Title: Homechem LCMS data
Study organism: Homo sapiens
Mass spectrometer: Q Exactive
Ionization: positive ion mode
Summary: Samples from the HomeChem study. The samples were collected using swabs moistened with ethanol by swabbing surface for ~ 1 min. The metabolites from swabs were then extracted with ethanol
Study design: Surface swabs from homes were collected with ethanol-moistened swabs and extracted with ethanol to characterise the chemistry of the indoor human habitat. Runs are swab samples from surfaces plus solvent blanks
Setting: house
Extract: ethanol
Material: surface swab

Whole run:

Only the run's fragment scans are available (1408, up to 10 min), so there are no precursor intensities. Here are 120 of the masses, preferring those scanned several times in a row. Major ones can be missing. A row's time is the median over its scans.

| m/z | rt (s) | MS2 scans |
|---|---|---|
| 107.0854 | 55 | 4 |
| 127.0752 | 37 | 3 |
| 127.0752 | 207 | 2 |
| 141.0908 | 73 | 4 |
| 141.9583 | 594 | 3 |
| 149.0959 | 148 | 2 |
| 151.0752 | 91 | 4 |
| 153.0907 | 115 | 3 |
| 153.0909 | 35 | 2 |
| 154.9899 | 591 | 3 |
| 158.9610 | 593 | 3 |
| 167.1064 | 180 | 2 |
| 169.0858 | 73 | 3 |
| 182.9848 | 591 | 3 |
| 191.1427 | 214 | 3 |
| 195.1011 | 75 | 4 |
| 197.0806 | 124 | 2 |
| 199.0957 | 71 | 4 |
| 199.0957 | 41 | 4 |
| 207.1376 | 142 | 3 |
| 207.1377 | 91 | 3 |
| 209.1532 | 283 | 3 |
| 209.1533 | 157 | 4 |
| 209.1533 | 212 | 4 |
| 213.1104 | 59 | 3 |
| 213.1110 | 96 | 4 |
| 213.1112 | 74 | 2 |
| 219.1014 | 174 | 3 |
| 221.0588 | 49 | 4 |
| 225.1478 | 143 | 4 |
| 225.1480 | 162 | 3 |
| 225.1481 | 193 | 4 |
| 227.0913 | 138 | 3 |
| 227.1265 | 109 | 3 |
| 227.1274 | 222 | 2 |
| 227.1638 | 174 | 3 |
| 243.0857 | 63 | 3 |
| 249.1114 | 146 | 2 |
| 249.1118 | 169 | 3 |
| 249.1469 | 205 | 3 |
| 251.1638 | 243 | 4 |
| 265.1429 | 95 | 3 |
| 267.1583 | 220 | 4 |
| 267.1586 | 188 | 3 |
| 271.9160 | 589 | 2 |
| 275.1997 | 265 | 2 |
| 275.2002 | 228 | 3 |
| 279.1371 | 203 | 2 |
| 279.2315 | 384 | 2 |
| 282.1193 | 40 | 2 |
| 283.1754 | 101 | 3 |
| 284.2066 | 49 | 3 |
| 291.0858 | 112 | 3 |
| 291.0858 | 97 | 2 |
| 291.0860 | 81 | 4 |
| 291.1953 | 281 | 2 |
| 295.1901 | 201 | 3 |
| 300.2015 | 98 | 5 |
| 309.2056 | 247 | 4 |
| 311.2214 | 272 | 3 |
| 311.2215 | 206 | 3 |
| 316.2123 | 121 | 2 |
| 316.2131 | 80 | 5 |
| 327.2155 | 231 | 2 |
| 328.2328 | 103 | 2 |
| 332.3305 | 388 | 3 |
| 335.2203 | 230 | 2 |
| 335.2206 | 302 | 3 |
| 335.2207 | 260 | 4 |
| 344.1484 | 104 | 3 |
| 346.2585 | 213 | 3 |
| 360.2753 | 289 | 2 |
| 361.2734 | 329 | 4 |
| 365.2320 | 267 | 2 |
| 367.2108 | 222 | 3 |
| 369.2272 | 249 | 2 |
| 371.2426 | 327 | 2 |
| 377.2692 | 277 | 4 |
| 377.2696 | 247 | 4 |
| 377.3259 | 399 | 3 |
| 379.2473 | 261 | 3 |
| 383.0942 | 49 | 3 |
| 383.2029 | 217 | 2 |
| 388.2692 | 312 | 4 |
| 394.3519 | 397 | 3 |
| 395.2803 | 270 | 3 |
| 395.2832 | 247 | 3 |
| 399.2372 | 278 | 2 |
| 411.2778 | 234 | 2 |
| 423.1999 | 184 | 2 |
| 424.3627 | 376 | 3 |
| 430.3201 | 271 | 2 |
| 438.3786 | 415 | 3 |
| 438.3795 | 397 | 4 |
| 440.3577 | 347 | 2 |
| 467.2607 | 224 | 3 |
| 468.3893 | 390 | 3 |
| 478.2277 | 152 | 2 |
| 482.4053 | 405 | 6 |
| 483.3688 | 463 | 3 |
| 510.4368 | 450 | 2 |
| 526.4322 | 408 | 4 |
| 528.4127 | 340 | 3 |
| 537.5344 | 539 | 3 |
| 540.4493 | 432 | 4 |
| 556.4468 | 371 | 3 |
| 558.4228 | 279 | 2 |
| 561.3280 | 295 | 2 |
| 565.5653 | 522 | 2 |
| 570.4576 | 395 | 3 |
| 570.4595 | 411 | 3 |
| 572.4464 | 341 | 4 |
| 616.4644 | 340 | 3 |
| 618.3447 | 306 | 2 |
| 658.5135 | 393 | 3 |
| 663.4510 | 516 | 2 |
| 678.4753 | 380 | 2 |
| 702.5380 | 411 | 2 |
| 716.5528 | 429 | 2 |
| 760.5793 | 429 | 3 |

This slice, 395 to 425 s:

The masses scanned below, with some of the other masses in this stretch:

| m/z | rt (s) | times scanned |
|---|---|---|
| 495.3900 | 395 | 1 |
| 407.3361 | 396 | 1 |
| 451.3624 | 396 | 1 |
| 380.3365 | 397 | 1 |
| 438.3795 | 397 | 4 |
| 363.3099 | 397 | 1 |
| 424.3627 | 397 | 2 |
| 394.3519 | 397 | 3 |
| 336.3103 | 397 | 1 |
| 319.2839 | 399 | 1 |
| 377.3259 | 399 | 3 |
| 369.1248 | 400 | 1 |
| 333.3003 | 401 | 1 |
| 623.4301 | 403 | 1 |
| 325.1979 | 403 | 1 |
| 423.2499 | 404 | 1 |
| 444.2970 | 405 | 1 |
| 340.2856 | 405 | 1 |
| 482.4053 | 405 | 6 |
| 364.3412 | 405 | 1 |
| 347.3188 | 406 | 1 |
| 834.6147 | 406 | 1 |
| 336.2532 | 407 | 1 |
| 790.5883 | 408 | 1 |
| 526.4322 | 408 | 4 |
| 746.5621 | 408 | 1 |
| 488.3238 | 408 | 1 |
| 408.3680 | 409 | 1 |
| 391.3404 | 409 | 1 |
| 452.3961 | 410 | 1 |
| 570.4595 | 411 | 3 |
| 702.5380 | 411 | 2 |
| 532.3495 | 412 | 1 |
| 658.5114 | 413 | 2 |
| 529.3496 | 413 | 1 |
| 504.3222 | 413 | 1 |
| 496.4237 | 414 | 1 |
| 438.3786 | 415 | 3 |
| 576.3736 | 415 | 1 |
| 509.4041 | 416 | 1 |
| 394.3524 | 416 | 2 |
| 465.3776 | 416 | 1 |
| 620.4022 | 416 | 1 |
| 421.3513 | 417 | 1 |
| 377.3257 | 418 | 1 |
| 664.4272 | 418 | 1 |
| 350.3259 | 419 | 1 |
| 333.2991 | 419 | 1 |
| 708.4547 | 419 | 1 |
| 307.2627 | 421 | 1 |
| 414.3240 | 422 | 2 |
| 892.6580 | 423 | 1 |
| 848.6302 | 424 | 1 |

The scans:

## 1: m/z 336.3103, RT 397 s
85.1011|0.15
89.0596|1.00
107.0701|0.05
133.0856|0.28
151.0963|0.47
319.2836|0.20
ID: [M+NH4]+ of C18H38O4; probably Triethylene Glycol Monododecyl Ether, CCCCCCCCCCCCOCCOCCOCCO or a near isomer. Class: Organooxygen compounds.
Annotated peaks:
  m/z 85.1011 C6H13+
  m/z 107.0701 C4H11O3+
  m/z 151.0963 C6H15O4+
  m/z 319.2836 C18H39O4+ loss of NH3

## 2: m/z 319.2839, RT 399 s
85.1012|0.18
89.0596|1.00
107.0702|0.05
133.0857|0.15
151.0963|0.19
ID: Elutes with scan 1, and the two masses fit one molecule, C18H38O4, as [M+NH4]+ there and [M+H]+ here. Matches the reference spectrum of Triethylene Glycol Monododecyl Ether. Formula C18H38O4, ion [M+H]+, structure CCCCCCCCCCCCOCCOCCOCCO. Chain, branch and double-bond positions are not determined.
Annotated peaks:
  m/z 85.1012 C6H13+
  m/z 107.0702 C4H11O3+
  m/z 151.0963 C6H15O4+

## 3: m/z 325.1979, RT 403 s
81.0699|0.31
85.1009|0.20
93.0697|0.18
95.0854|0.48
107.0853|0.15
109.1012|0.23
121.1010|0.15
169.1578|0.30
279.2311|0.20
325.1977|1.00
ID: Likely formula C16H30O5 ([M+Na]+, ion C16H30NaO5+). This ion alone may not settle the call.
Annotated peaks:
  m/z 81.0699 C6H9+
  m/z 85.1009 C6H13+
  m/z 93.0697 C7H9+
  m/z 95.0854 C7H11+
  m/z 107.0853 C8H11+
  m/z 109.1012 C8H13+
  m/z 121.1010 C9H13+
  m/z 169.1578 C11H21O+
  m/z 325.1977 C16H30NaO5+ precursor

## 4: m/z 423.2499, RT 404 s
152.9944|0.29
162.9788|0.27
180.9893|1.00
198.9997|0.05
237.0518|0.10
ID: Tentatively dibutyl 2-dibutoxyphosphorylbutanedioate, CCCCOC(=O)CC(C(=O)OCCCC)P(=O)(OCCCC)OCCCC (C20H39O7P, [M+H]+). Class: Organic phosphonic acids and derivatives.
Annotated peaks:
  m/z 152.9944 C3H6O5P+
  m/z 162.9788 C4H4O5P+
  m/z 180.9893 C4H6O6P+
  m/z 198.9997 C4H8O7P+
  m/z 237.0518 C8H14O6P+
Chance of each structure for C20H39O7P [M+H]+:
  dibutyl 2-dibutoxyphosphorylbutanedioate, CCCCOC(=O)CC(C(=O)OCCCC)P(=O)(OCCCC)OCCCC: 0.63
  something else: 0.37

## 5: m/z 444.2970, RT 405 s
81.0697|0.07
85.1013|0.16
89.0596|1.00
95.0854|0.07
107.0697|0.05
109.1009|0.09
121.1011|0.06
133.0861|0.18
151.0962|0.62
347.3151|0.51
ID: Tentatively 2-[2-(2-tetradecoxyethoxy)ethoxy]ethyl hydrogen sulfate, CCCCCCCCCCCCCCOCCOCCOCCOS(=O)(=O)O or a related isomer (C20H42O7S, [M+NH4]+). Class: Organic sulfuric acids and derivatives. This scan alone may not settle the call.
Annotated peaks:
  m/z 81.0697 C6H9+
  m/z 85.1013 C6H13+
  m/z 89.0596 C4H9O2+
  m/z 95.0854 C7H11+
  m/z 107.0697 C4H11O3+
  m/z 109.1009 C8H13+
  m/z 121.1011 C9H13+
  m/z 133.0861 C6H13O3+
  m/z 151.0962 C6H15O4+
  m/z 347.3151 C20H43O4+ loss of H3NO3S

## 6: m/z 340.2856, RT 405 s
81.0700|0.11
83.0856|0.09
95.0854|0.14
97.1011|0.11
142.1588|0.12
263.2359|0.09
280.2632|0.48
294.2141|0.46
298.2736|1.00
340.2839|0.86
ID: Ion formula probably C20H38NO3+.
Annotated peaks:
  m/z 81.0700 C6H9+
  m/z 83.0856 C6H11+
  m/z 95.0854 C7H11+
  m/z 97.1011 C7H13+
  m/z 142.1588 C9H20N+
  m/z 263.2359 C18H31O+ loss of C2H7NO2
  m/z 280.2632 C18H34NO+ loss of C2H4O2
  m/z 298.2736 C18H36NO2+ loss of C2H2O
  m/z 340.2839 C20H38NO3+ precursor

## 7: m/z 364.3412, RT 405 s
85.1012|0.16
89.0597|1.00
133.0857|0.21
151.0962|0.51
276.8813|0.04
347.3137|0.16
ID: Tentatively 2-[2-(2-tetradecoxyethoxy)ethoxy]ethanol, CCCCCCCCCCCCCCOCCOCCOCCO or a related isomer (C20H42O4, [M+NH4]+).
Annotated peaks:
  m/z 85.1012 C6H13+
  m/z 151.0962 C6H15O4+

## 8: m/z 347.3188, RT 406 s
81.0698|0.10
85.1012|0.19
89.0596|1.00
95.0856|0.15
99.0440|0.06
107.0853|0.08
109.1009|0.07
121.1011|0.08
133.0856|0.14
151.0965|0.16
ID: Small ions: 133.0856 C6H13O3+, 121.1011 C9H13+, 109.1009 C8H13+, 107.0853 C8H11+, 99.0440 C5H7O2+, 95.0856 C7H11+, 89.0596 C4H9O2+, 85.1012 C6H13+, 81.0698 C6H9+. No formula scored well. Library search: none.

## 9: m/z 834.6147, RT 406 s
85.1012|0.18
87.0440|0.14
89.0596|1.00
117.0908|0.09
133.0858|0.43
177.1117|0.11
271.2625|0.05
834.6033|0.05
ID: Tentatively CCCCCCCCCCCCCOCCOCCOCCOCCOCCOCCOCCOCCOCCOCCOCCOCCOCCOCCO or a related isomer (C41H84O15, [M+NH4]+). Class: Organooxygen compounds.
Annotated peaks:
  m/z 85.1012 C6H13+
  m/z 87.0440 C4H7O2+
  m/z 89.0596 C4H9O2+
  m/z 117.0908 C6H13O2+
  m/z 133.0858 C6H13O3+
  m/z 177.1117 C8H17O4+
  m/z 271.2625 C17H35O2+
Chance of each structure for C41H84O15 [M+NH4]+:
  CCCCCCCCCCCCCOCCOCCOCCOCCOCCOCCOCCOCCOCCOCCOCCOCCOCCOCCO: 0.37
  CC(C)CCCCCCCCCCOCCOCCOCCOCCOCCOCCOCCOCCOCCOCCOCCOCCOCCOCCO: 0.05
  something else: 0.58

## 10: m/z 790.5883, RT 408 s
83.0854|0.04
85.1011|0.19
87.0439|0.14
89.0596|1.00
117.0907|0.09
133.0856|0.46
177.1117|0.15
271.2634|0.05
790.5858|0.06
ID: Likely formula C39H80O14 ([M+NH4]+, ion C39H84NO14+).
Annotated peaks:
  m/z 83.0854 C6H11+
  m/z 85.1011 C6H13+
  m/z 87.0439 C4H7O2+
  m/z 89.0596 C4H9O2+
  m/z 117.0907 C6H13O2+
  m/z 133.0856 C6H13O3+
  m/z 177.1117 C8H17O4+
  m/z 271.2634 C17H35O2+
  m/z 790.5858 C39H84NO14+ precursor
Chance of each structure for C39H80O14 [M+NH4]+:
  CCCCCCCCCCCCCOCCOCCOCCOCCOCCOCCOCCOCCOCCOCCOCCOCCOCCO: 0.45
  CC(C)CCCCCCCCCCOCCOCCOCCOCCOCCOCCOCCOCCOCCOCCOCCOCCOCCO: 0.05
  something else: 0.50

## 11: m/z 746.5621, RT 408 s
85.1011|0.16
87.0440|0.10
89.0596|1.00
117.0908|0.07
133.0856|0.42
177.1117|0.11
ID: Tentatively CCCCCCCCCCCCCOCCOCCOCCOCCOCCOCCOCCOCCOCCOCCOCCOCCO or a related isomer (C37H76O13, [M+NH4]+).
Annotated peaks:
  m/z 85.1011 C6H13+
  m/z 87.0440 C4H7O2+
  m/z 89.0596 C4H9O2+
  m/z 117.0908 C6H13O2+
  m/z 133.0856 C6H13O3+
  m/z 177.1117 C8H17O4+
Chance of each structure for C37H76O13 [M+NH4]+:
  CCCCCCCCCCCCCOCCOCCOCCOCCOCCOCCOCCOCCOCCOCCOCCOCCO: 0.37
  CC(C)CCCCCCCCCCOCCOCCOCCOCCOCCOCCOCCOCCOCCOCCOCCOCCO: 0.04
  something else: 0.59

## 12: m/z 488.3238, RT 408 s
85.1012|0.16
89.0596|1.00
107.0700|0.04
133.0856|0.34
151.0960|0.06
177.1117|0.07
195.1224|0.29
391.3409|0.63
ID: [M+NH4]+ of C22H46O8S; probably CCCCCCCCCCCCCCOCCOCCOCCOCCOS(=O)(=O)O or a near isomer. Class: Organic sulfuric acids and derivatives.
Annotated peaks:
  m/z 85.1012 C6H13+
  m/z 89.0596 C4H9O2+
  m/z 107.0700 C4H11O3+
  m/z 133.0856 C6H13O3+
  m/z 151.0960 C6H15O4+
  m/z 177.1117 C8H17O4+
  m/z 195.1224 C8H19O5+
  m/z 391.3409 C22H47O5+ loss of H3NO3S

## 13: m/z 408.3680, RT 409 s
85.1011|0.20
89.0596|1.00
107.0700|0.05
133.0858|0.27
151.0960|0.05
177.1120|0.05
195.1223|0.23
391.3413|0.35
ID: Tentatively 2-[2-[2-(2-tetradecoxyethoxy)ethoxy]ethoxy]ethanol, CCCCCCCCCCCCCCOCCOCCOCCOCCO or a related isomer (C22H46O5, [M+NH4]+). Class: Organooxygen compounds.
Annotated peaks:
  m/z 85.1011 C6H13+
  m/z 107.0700 C4H11O3+
  m/z 151.0960 C6H15O4+
  m/z 195.1223 C8H19O5+
  m/z 391.3413 C22H47O5+ loss of NH3

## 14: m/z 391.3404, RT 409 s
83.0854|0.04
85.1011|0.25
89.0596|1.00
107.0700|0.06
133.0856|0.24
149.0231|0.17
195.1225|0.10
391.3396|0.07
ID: Comes out with scan 13, and together they fit one molecule, C22H46O5, as [M+NH4]+ there and [M+H]+ here. Tentatively 2-[2-[2-(2-tetradecoxyethoxy)ethoxy]ethoxy]ethanol, CCCCCCCCCCCCCCOCCOCCOCCOCCO or a related isomer (C22H46O5, [M+H]+). Class: Organooxygen compounds.
Annotated peaks:
  m/z 83.0854 C6H11+
  m/z 85.1011 C6H13+
  m/z 107.0700 C4H11O3+
  m/z 195.1225 C8H19O5+
  m/z 391.3396 C22H47O5+ precursor

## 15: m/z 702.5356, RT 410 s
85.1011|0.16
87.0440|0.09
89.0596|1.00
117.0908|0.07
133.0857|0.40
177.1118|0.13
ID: Likely formula C35H72O12 ([M+NH4]+, ion C35H76NO12+). Class: Organooxygen compounds.
Annotated peaks:
  m/z 85.1011 C6H13+
  m/z 87.0440 C4H7O2+
  m/z 89.0596 C4H9O2+
  m/z 117.0908 C6H13O2+
  m/z 133.0857 C6H13O3+
  m/z 177.1118 C8H17O4+
Chance of each structure for C35H72O12 [M+NH4]+:
  CCCCCCCCCCCCCOCCOCCOCCOCCOCCOCCOCCOCCOCCOCCOCCO: 0.47
  CC(C)CCCCCCCCCCOCCOCCOCCOCCOCCOCCOCCOCCOCCOCCOCCO: 0.04
  something else: 0.49

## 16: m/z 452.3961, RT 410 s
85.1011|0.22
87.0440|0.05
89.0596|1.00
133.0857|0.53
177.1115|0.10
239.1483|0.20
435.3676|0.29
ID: Small ions: 133.0857 C6H13O3+, 89.0596 C4H9O2+, 87.0440 C4H7O2+, 85.1011 C6H13+. No formula scored well. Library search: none.

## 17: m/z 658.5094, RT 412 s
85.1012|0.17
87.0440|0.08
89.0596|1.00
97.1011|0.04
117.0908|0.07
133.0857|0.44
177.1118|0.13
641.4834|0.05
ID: Tentatively C13-Alcohol-10-ethoxylate, CCCCCCCCCCCCCOCCOCCOCCOCCOCCOCCOCCOCCOCCOCCO or a related isomer (C33H68O11, [M+NH4]+).
Annotated peaks:
  m/z 85.1012 C6H13+
  m/z 87.0440 C4H7O2+
  m/z 89.0596 C4H9O2+
  m/z 97.1011 C7H13+
  m/z 117.0908 C6H13O2+
  m/z 133.0857 C6H13O3+
  m/z 177.1118 C8H17O4+
  m/z 641.4834 C33H69O11+ loss of NH3
Chance of each structure for C33H68O11 [M+NH4]+:
  C13-Alcohol-10-ethoxylate, CCCCCCCCCCCCCOCCOCCOCCOCCOCCOCCOCCOCCOCCOCCO: 0.41
  CC(C)CCCCCCCCCCOCCOCCOCCOCCOCCOCCOCCOCCOCCOCCO: 0.05
  something else: 0.54

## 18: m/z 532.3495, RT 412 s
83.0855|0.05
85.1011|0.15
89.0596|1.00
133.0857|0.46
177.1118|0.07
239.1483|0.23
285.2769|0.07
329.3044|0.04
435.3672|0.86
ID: [M+NH4]+ of C24H50O9S; probably CCCCCCCCCCCCCCOCCOCCOCCOCCOCCOS(=O)(=O)O or a near isomer.
Annotated peaks:
  m/z 83.0855 C6H11+
  m/z 85.1011 C6H13+
  m/z 89.0596 C4H9O2+
  m/z 133.0857 C6H13O3+
  m/z 177.1118 C8H17O4+
  m/z 239.1483 C10H23O6+
  m/z 329.3044 C20H41O3+
  m/z 435.3672 C24H51O6+ loss of H3NO3S

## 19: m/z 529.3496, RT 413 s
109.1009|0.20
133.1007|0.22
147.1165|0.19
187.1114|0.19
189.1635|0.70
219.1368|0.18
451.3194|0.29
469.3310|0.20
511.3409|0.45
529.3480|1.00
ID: Ion formula probably C30H50NaO6+. This scan alone may not settle the call.
Annotated peaks:
  m/z 109.1009 C8H13+
  m/z 133.1007 C10H13+
  m/z 147.1165 C11H15+
  m/z 187.1114 C13H15O+
  m/z 189.1635 C14H21+
  m/z 219.1368 C14H19O2+
  m/z 451.3194 C30H43O3+
  m/z 469.3310 C30H45O4+
  m/z 529.3480 C30H50NaO6+ precursor

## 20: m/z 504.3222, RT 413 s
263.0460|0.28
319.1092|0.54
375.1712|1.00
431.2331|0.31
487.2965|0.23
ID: Tentatively CC(C)(C)c1cc2c(c(C(C)(C)C)c1)OP(=O)(O)Oc1c(cc(C(C)(C)C)cc1C(C)(C)C)C2 (C29H43O4P, [M+NH4]+).
Annotated peaks:
  m/z 263.0460 C13H12O4P+
  m/z 319.1092 C17H20O4P+
  m/z 375.1712 C21H28O4P+
  m/z 431.2331 C25H36O4P+ loss of C4H11N
  m/z 487.2965 C29H44O4P+ loss of NH3
Chance of each structure for C29H43O4P [M+NH4]+:
  CC(C)(C)c1cc2c(c(C(C)(C)C)c1)OP(=O)(O)Oc1c(cc(C(C)(C)C)cc1C(C)(C)C)C2: 0.63
  something else: 0.37

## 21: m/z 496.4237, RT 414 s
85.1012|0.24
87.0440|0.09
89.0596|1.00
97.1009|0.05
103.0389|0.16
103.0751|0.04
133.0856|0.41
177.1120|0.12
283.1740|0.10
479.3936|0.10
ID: Small ions: 133.0856 C6H13O3+, 103.0389 C4H7O3+, 97.1009 C7H13+, 89.0596 C4H9O2+, 87.0440 C4H7O2+, 85.1012 C6H13+. No formula scored well. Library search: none.

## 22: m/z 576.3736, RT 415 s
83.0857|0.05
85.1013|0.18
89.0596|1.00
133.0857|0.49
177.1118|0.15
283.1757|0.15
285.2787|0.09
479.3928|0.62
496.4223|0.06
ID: Ion formula probably C29H54NO10+.
Annotated peaks:
  m/z 83.0857 C6H11+
  m/z 85.1013 C6H13+
  m/z 89.0596 C4H9O2+
  m/z 133.0857 C6H13O3+
  m/z 177.1118 C8H17O4+
  m/z 285.2787 C18H37O2+

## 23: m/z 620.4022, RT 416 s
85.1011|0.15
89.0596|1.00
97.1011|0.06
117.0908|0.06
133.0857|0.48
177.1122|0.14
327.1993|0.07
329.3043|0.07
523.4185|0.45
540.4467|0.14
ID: [M+NH4]+ of C28H58O11S; probably CCCCCCCCCCCCCCOCCOCCOCCOCCOCCOCCOCCOS(=O)(=O)O or a near isomer. Class: Organic sulfuric acids and derivatives.
Annotated peaks:
  m/z 85.1011 C6H13+
  m/z 89.0596 C4H9O2+
  m/z 97.1011 C7H13+
  m/z 117.0908 C6H13O2+
  m/z 133.0857 C6H13O3+
  m/z 177.1122 C8H17O4+
  m/z 327.1993 C18H31O3S+
  m/z 329.3043 C20H41O3+
  m/z 523.4185 C28H59O8+ loss of H3NO3S

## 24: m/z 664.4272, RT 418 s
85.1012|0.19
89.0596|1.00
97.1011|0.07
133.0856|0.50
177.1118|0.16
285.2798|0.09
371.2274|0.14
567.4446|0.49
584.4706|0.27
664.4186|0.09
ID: Tentatively CCCCCCCCCCCCCCOCCOCCOCCOCCOCCOCCOCCOCCOS(=O)(=O)O or a related isomer (C30H62O12S, [M+NH4]+). Class: Organic sulfuric acids and derivatives.
Annotated peaks:
  m/z 85.1012 C6H13+
  m/z 89.0596 C4H9O2+
  m/z 97.1011 C7H13+
  m/z 133.0856 C6H13O3+
  m/z 177.1118 C8H17O4+
  m/z 371.2274 C16H35O9+
  m/z 567.4446 C30H63O9+ loss of H3NO3S

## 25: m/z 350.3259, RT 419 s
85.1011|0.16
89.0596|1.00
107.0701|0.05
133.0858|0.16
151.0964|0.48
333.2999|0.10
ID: Tentatively 2-[2-(2-tridecoxyethoxy)ethoxy]ethanol, CCCCCCCCCCCCCOCCOCCOCCO or a related isomer (C19H40O4, [M+NH4]+). Class: Organooxygen compounds.
Annotated peaks:
  m/z 85.1011 C6H13+
  m/z 107.0701 C4H11O3+
  m/z 151.0964 C6H15O4+
  m/z 333.2999 C19H41O4+ loss of NH3

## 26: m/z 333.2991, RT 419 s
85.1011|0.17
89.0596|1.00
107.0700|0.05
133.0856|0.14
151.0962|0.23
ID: Appears at about the same time as scan 25, and the two masses fit one molecule, C19H40O4, as [M+NH4]+ there and [M+H]+ here. Tentatively 2-[2-(2-tridecoxyethoxy)ethoxy]ethanol, CCCCCCCCCCCCCOCCOCCOCCO or a related isomer (C19H40O4, [M+H]+). Class: Organooxygen compounds.
Annotated peaks:
  m/z 85.1011 C6H13+
  m/z 107.0700 C4H11O3+
  m/z 151.0962 C6H15O4+

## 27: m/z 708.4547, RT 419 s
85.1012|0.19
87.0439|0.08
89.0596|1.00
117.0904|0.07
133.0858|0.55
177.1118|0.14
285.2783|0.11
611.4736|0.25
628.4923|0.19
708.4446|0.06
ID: Tentatively CCCCCCCCCCCCCCOCCOCCOCCOCCOCCOCCOCCOCCOCCOS(=O)(=O)O or a related isomer (C32H66O13S, [M+NH4]+). Class: Organic sulfuric acids and derivatives.
Annotated peaks:
  m/z 85.1012 C6H13+
  m/z 87.0439 C4H7O2+
  m/z 89.0596 C4H9O2+
  m/z 117.0904 C6H13O2+
  m/z 133.0858 C6H13O3+
  m/z 177.1118 C8H17O4+
  m/z 285.2783 C18H37O2+
  m/z 611.4736 C32H67O10+ loss of H3NO3S

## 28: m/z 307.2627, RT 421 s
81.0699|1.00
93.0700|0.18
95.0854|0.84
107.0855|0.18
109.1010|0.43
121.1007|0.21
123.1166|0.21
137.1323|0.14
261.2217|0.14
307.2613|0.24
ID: Likely formula C20H34O2 ([M+H]+, ion C20H35O2+). Class: Fatty Acyls.
Annotated peaks:
  m/z 81.0699 C6H9+
  m/z 93.0700 C7H9+
  m/z 95.0854 C7H11+
  m/z 107.0855 C8H11+
  m/z 109.1010 C8H13+
  m/z 121.1007 C9H13+
  m/z 123.1166 C9H15+
  m/z 137.1323 C10H17+
  m/z 261.2217 C18H29O+ loss of C2H6O
  m/z 307.2613 C20H35O2+ precursor

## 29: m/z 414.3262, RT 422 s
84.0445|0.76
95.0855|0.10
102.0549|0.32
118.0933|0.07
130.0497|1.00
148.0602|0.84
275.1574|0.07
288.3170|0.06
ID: Small ions: 148.0602 C5H10NO4+, 130.0497 C5H8NO3+, 102.0549 C4H8NO2+, 95.0855 C7H11+, 84.0445 C4H6NO+. No formula scored well. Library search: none.

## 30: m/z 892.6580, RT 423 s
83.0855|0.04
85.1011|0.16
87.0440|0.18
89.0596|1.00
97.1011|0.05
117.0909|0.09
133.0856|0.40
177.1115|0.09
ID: Tentatively CCCCCCCCCCCCCCOCCOCCOCCOCCOCCOCCOCCOCCOCCOCCOCCOCCOCCOCCOCCO or a related isomer (C44H90O16, [M+NH4]+).
Annotated peaks:
  m/z 83.0855 C6H11+
  m/z 85.1011 C6H13+
  m/z 87.0440 C4H7O2+
  m/z 89.0596 C4H9O2+
  m/z 97.1011 C7H13+
  m/z 117.0909 C6H13O2+
  m/z 133.0856 C6H13O3+
  m/z 177.1115 C8H17O4+
Chance of each structure for C44H90O16 [M+NH4]+:
  CCCCCCCCCCCCCCOCCOCCOCCOCCOCCOCCOCCOCCOCCOCCOCCOCCOCCOCCOCCO: 0.33
  something else: 0.67

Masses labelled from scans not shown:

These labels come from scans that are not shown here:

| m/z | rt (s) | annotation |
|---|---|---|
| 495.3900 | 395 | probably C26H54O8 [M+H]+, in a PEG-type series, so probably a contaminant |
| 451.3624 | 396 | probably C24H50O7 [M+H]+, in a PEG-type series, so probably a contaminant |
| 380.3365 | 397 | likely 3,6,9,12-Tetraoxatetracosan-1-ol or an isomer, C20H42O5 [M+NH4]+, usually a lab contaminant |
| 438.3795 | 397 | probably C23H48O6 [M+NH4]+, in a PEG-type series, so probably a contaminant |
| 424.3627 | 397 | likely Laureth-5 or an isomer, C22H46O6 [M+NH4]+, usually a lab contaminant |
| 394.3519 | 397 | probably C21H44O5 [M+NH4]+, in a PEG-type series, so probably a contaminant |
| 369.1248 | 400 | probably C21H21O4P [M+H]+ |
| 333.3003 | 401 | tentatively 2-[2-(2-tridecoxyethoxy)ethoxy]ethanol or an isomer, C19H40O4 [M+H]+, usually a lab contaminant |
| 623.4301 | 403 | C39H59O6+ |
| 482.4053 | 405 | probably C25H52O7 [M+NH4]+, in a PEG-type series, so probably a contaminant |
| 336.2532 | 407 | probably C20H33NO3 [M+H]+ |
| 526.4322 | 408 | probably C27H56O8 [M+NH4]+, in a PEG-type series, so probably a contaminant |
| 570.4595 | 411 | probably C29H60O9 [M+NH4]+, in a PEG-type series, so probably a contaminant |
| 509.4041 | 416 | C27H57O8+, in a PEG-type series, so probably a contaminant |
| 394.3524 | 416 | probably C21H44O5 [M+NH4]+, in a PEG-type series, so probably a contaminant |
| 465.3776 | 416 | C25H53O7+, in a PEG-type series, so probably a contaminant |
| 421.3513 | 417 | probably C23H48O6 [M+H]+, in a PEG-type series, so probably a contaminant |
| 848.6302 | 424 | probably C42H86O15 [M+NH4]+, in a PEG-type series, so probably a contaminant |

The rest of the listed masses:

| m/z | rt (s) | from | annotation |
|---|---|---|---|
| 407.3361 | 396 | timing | probably [M+H]+ of the molecule that gives 424.3627 (likely Laureth-5 or an isomer), usually a lab contaminant |
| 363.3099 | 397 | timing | probably [M+H]+ of the molecule that gives 380.3365 (likely 3,6,9,12-Tetraoxatetracosan-1-ol or an isomer), usually a lab contaminant |
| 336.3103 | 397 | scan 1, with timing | probably [M+NH4]+ of the molecule that gives 319.2839 (putatively Triethylene Glycol Monododecyl Ether or an isomer), usually a lab contaminant |
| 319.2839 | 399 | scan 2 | putatively Triethylene Glycol Monododecyl Ether or an isomer, C18H38O4 [M+H]+, usually a lab contaminant |
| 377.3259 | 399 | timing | probably [M+H]+ of the molecule that gives 394.3519 (C21H44O5), in a PEG-type series, so probably a contaminant |
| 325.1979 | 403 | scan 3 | probably C16H30O5 [M+Na]+ |
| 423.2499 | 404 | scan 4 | tentatively dibutyl 2-dibutoxyphosphorylbutanedioate, C20H39O7P [M+H]+, usually a lab contaminant |
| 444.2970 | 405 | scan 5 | tentatively 2-[2-(2-tetradecoxyethoxy)ethoxy]ethyl hydrogen sulfate or an isomer, C20H42O7S [M+NH4]+, usually a lab contaminant |
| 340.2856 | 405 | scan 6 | tentatively C20H38NO3+ |
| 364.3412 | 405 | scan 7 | tentatively 2-[2-(2-tetradecoxyethoxy)ethoxy]ethanol or an isomer, C20H42O4 [M+NH4]+, usually a lab contaminant |
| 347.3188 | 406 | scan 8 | no label |
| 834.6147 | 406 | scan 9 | tentatively CCCCCCCCCCCCCOCCOCCOCCOCCOCCOCCOCCOCCOCCOCCOCCOCCOCCOCCO or an isomer, C41H84O15 [M+NH4]+, usually a lab contaminant |
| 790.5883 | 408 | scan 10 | probably C39H80O14 [M+NH4]+ |
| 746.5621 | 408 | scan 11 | tentatively CCCCCCCCCCCCCOCCOCCOCCOCCOCCOCCOCCOCCOCCOCCOCCOCCO or an isomer, C37H76O13 [M+NH4]+, usually a lab contaminant |
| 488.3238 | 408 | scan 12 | likely CCCCCCCCCCCCCCOCCOCCOCCOCCOS(=O)(=O)O or an isomer, C22H46O8S [M+NH4]+, usually a lab contaminant |
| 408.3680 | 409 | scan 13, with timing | probably [M+NH4]+ of the molecule that gives 391.3404 (C22H46O5), usually a lab contaminant |
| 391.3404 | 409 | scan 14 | tentatively 2-[2-[2-(2-tetradecoxyethoxy)ethoxy]ethoxy]ethanol or an isomer, C22H46O5 [M+H]+, usually a lab contaminant |
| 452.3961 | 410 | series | likely a PEG-type polymer or detergent, in a series with steps of C2H4O |
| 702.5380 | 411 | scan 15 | probably C35H72O12 [M+NH4]+ |
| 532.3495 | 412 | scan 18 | likely CCCCCCCCCCCCCCOCCOCCOCCOCCOCCOS(=O)(=O)O or an isomer, C24H50O9S [M+NH4]+, usually a lab contaminant |
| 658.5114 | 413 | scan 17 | tentatively C13-Alcohol-10-ethoxylate or an isomer, C33H68O11 [M+NH4]+, usually a lab contaminant |
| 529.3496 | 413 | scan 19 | tentatively C30H50NaO6+ |
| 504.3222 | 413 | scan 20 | tentatively CC(C)(C)c1cc2c(c(C(C)(C)C)c1)OP(=O)(O)Oc1c(cc(C(C)(C)C)cc1C(C)(C)C)C2, C29H43O4P [M+NH4]+, usually a lab contaminant |
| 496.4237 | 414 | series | likely a PEG-type polymer or detergent, in a series with steps of C2H4O |
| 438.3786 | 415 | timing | probably [M+NH4]+ of the molecule that gives 421.3513 (C23H48O6), in a PEG-type series, so probably a contaminant |
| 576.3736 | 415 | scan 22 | tentatively C29H54NO10+ |
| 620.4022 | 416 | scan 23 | likely CCCCCCCCCCCCCCOCCOCCOCCOCCOCCOCCOCCOS(=O)(=O)O or an isomer, C28H58O11S [M+NH4]+, usually a lab contaminant |
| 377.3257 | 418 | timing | probably [M+H]+ of the molecule that gives 394.3524 (C21H44O5), in a PEG-type series, so probably a contaminant |
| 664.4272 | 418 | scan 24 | tentatively CCCCCCCCCCCCCCOCCOCCOCCOCCOCCOCCOCCOCCOS(=O)(=O)O or an isomer, C30H62O12S [M+NH4]+, usually a lab contaminant |
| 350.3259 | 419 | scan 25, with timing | probably [M+NH4]+ of the molecule that gives 333.2991 (tentatively 2-[2-(2-tridecoxyethoxy)ethoxy]ethanol or an isomer), usually a lab contaminant |
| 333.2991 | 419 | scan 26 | tentatively 2-[2-(2-tridecoxyethoxy)ethoxy]ethanol or an isomer, C19H40O4 [M+H]+, usually a lab contaminant |
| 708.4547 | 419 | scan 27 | tentatively CCCCCCCCCCCCCCOCCOCCOCCOCCOCCOCCOCCOCCOCCOS(=O)(=O)O or an isomer, C32H66O13S [M+NH4]+, usually a lab contaminant |
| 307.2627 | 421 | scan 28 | probably C20H34O2 [M+H]+ |
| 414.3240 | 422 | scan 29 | no label |
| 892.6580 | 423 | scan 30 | tentatively CCCCCCCCCCCCCCOCCOCCOCCOCCOCCOCCOCCOCCOCCOCCOCCOCCOCCOCCOCCO or an isomer, C44H90O16 [M+NH4]+, usually a lab contaminant |

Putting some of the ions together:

- At 397 s, 2 masses probably come from one molecule, likely 3,6,9,12-Tetraoxatetracosan-1-ol or an isomer (C20H42O5), usually a lab contaminant: 380.3365 [M+NH4]+ and 363.3099 [M+H]+.
- At 397 s, 2 masses probably come from one molecule, likely Laureth-5 or an isomer (C22H46O6), usually a lab contaminant: 424.3627 [M+NH4]+ and 407.3361 [M+H]+.
- At 397 s, 2 masses probably come from one molecule, C21H44O5, in a PEG-type series, so probably a contaminant: 394.3519 [M+NH4]+ and 377.3259 [M+H]+.
- At 399 s, 2 masses probably come from one molecule, putatively Triethylene Glycol Monododecyl Ether or an isomer (C18H38O4), usually a lab contaminant: 319.2839 [M+H]+ and 336.3103 [M+NH4]+.
- At 409 s, 2 masses probably come from one molecule, tentatively 2-[2-[2-(2-tetradecoxyethoxy)ethoxy]ethoxy]ethanol or an isomer (C22H46O5), usually a lab contaminant: 391.3404 [M+H]+ and 408.3680 [M+NH4]+.
- At 416 s, 2 masses probably come from one molecule, C21H44O5, in a PEG-type series, so probably a contaminant: 394.3524 [M+NH4]+ and 377.3257 [M+H]+.
- At 417 s, 2 masses probably come from one molecule, C23H48O6, in a PEG-type series, so probably a contaminant: 421.3513 [M+H]+ and 438.3786 [M+NH4]+.
- At 419 s, 2 masses probably come from one molecule, tentatively 2-[2-(2-tridecoxyethoxy)ethoxy]ethanol or an isomer (C19H40O4), usually a lab contaminant: 333.2991 [M+H]+ and 350.3259 [M+NH4]+.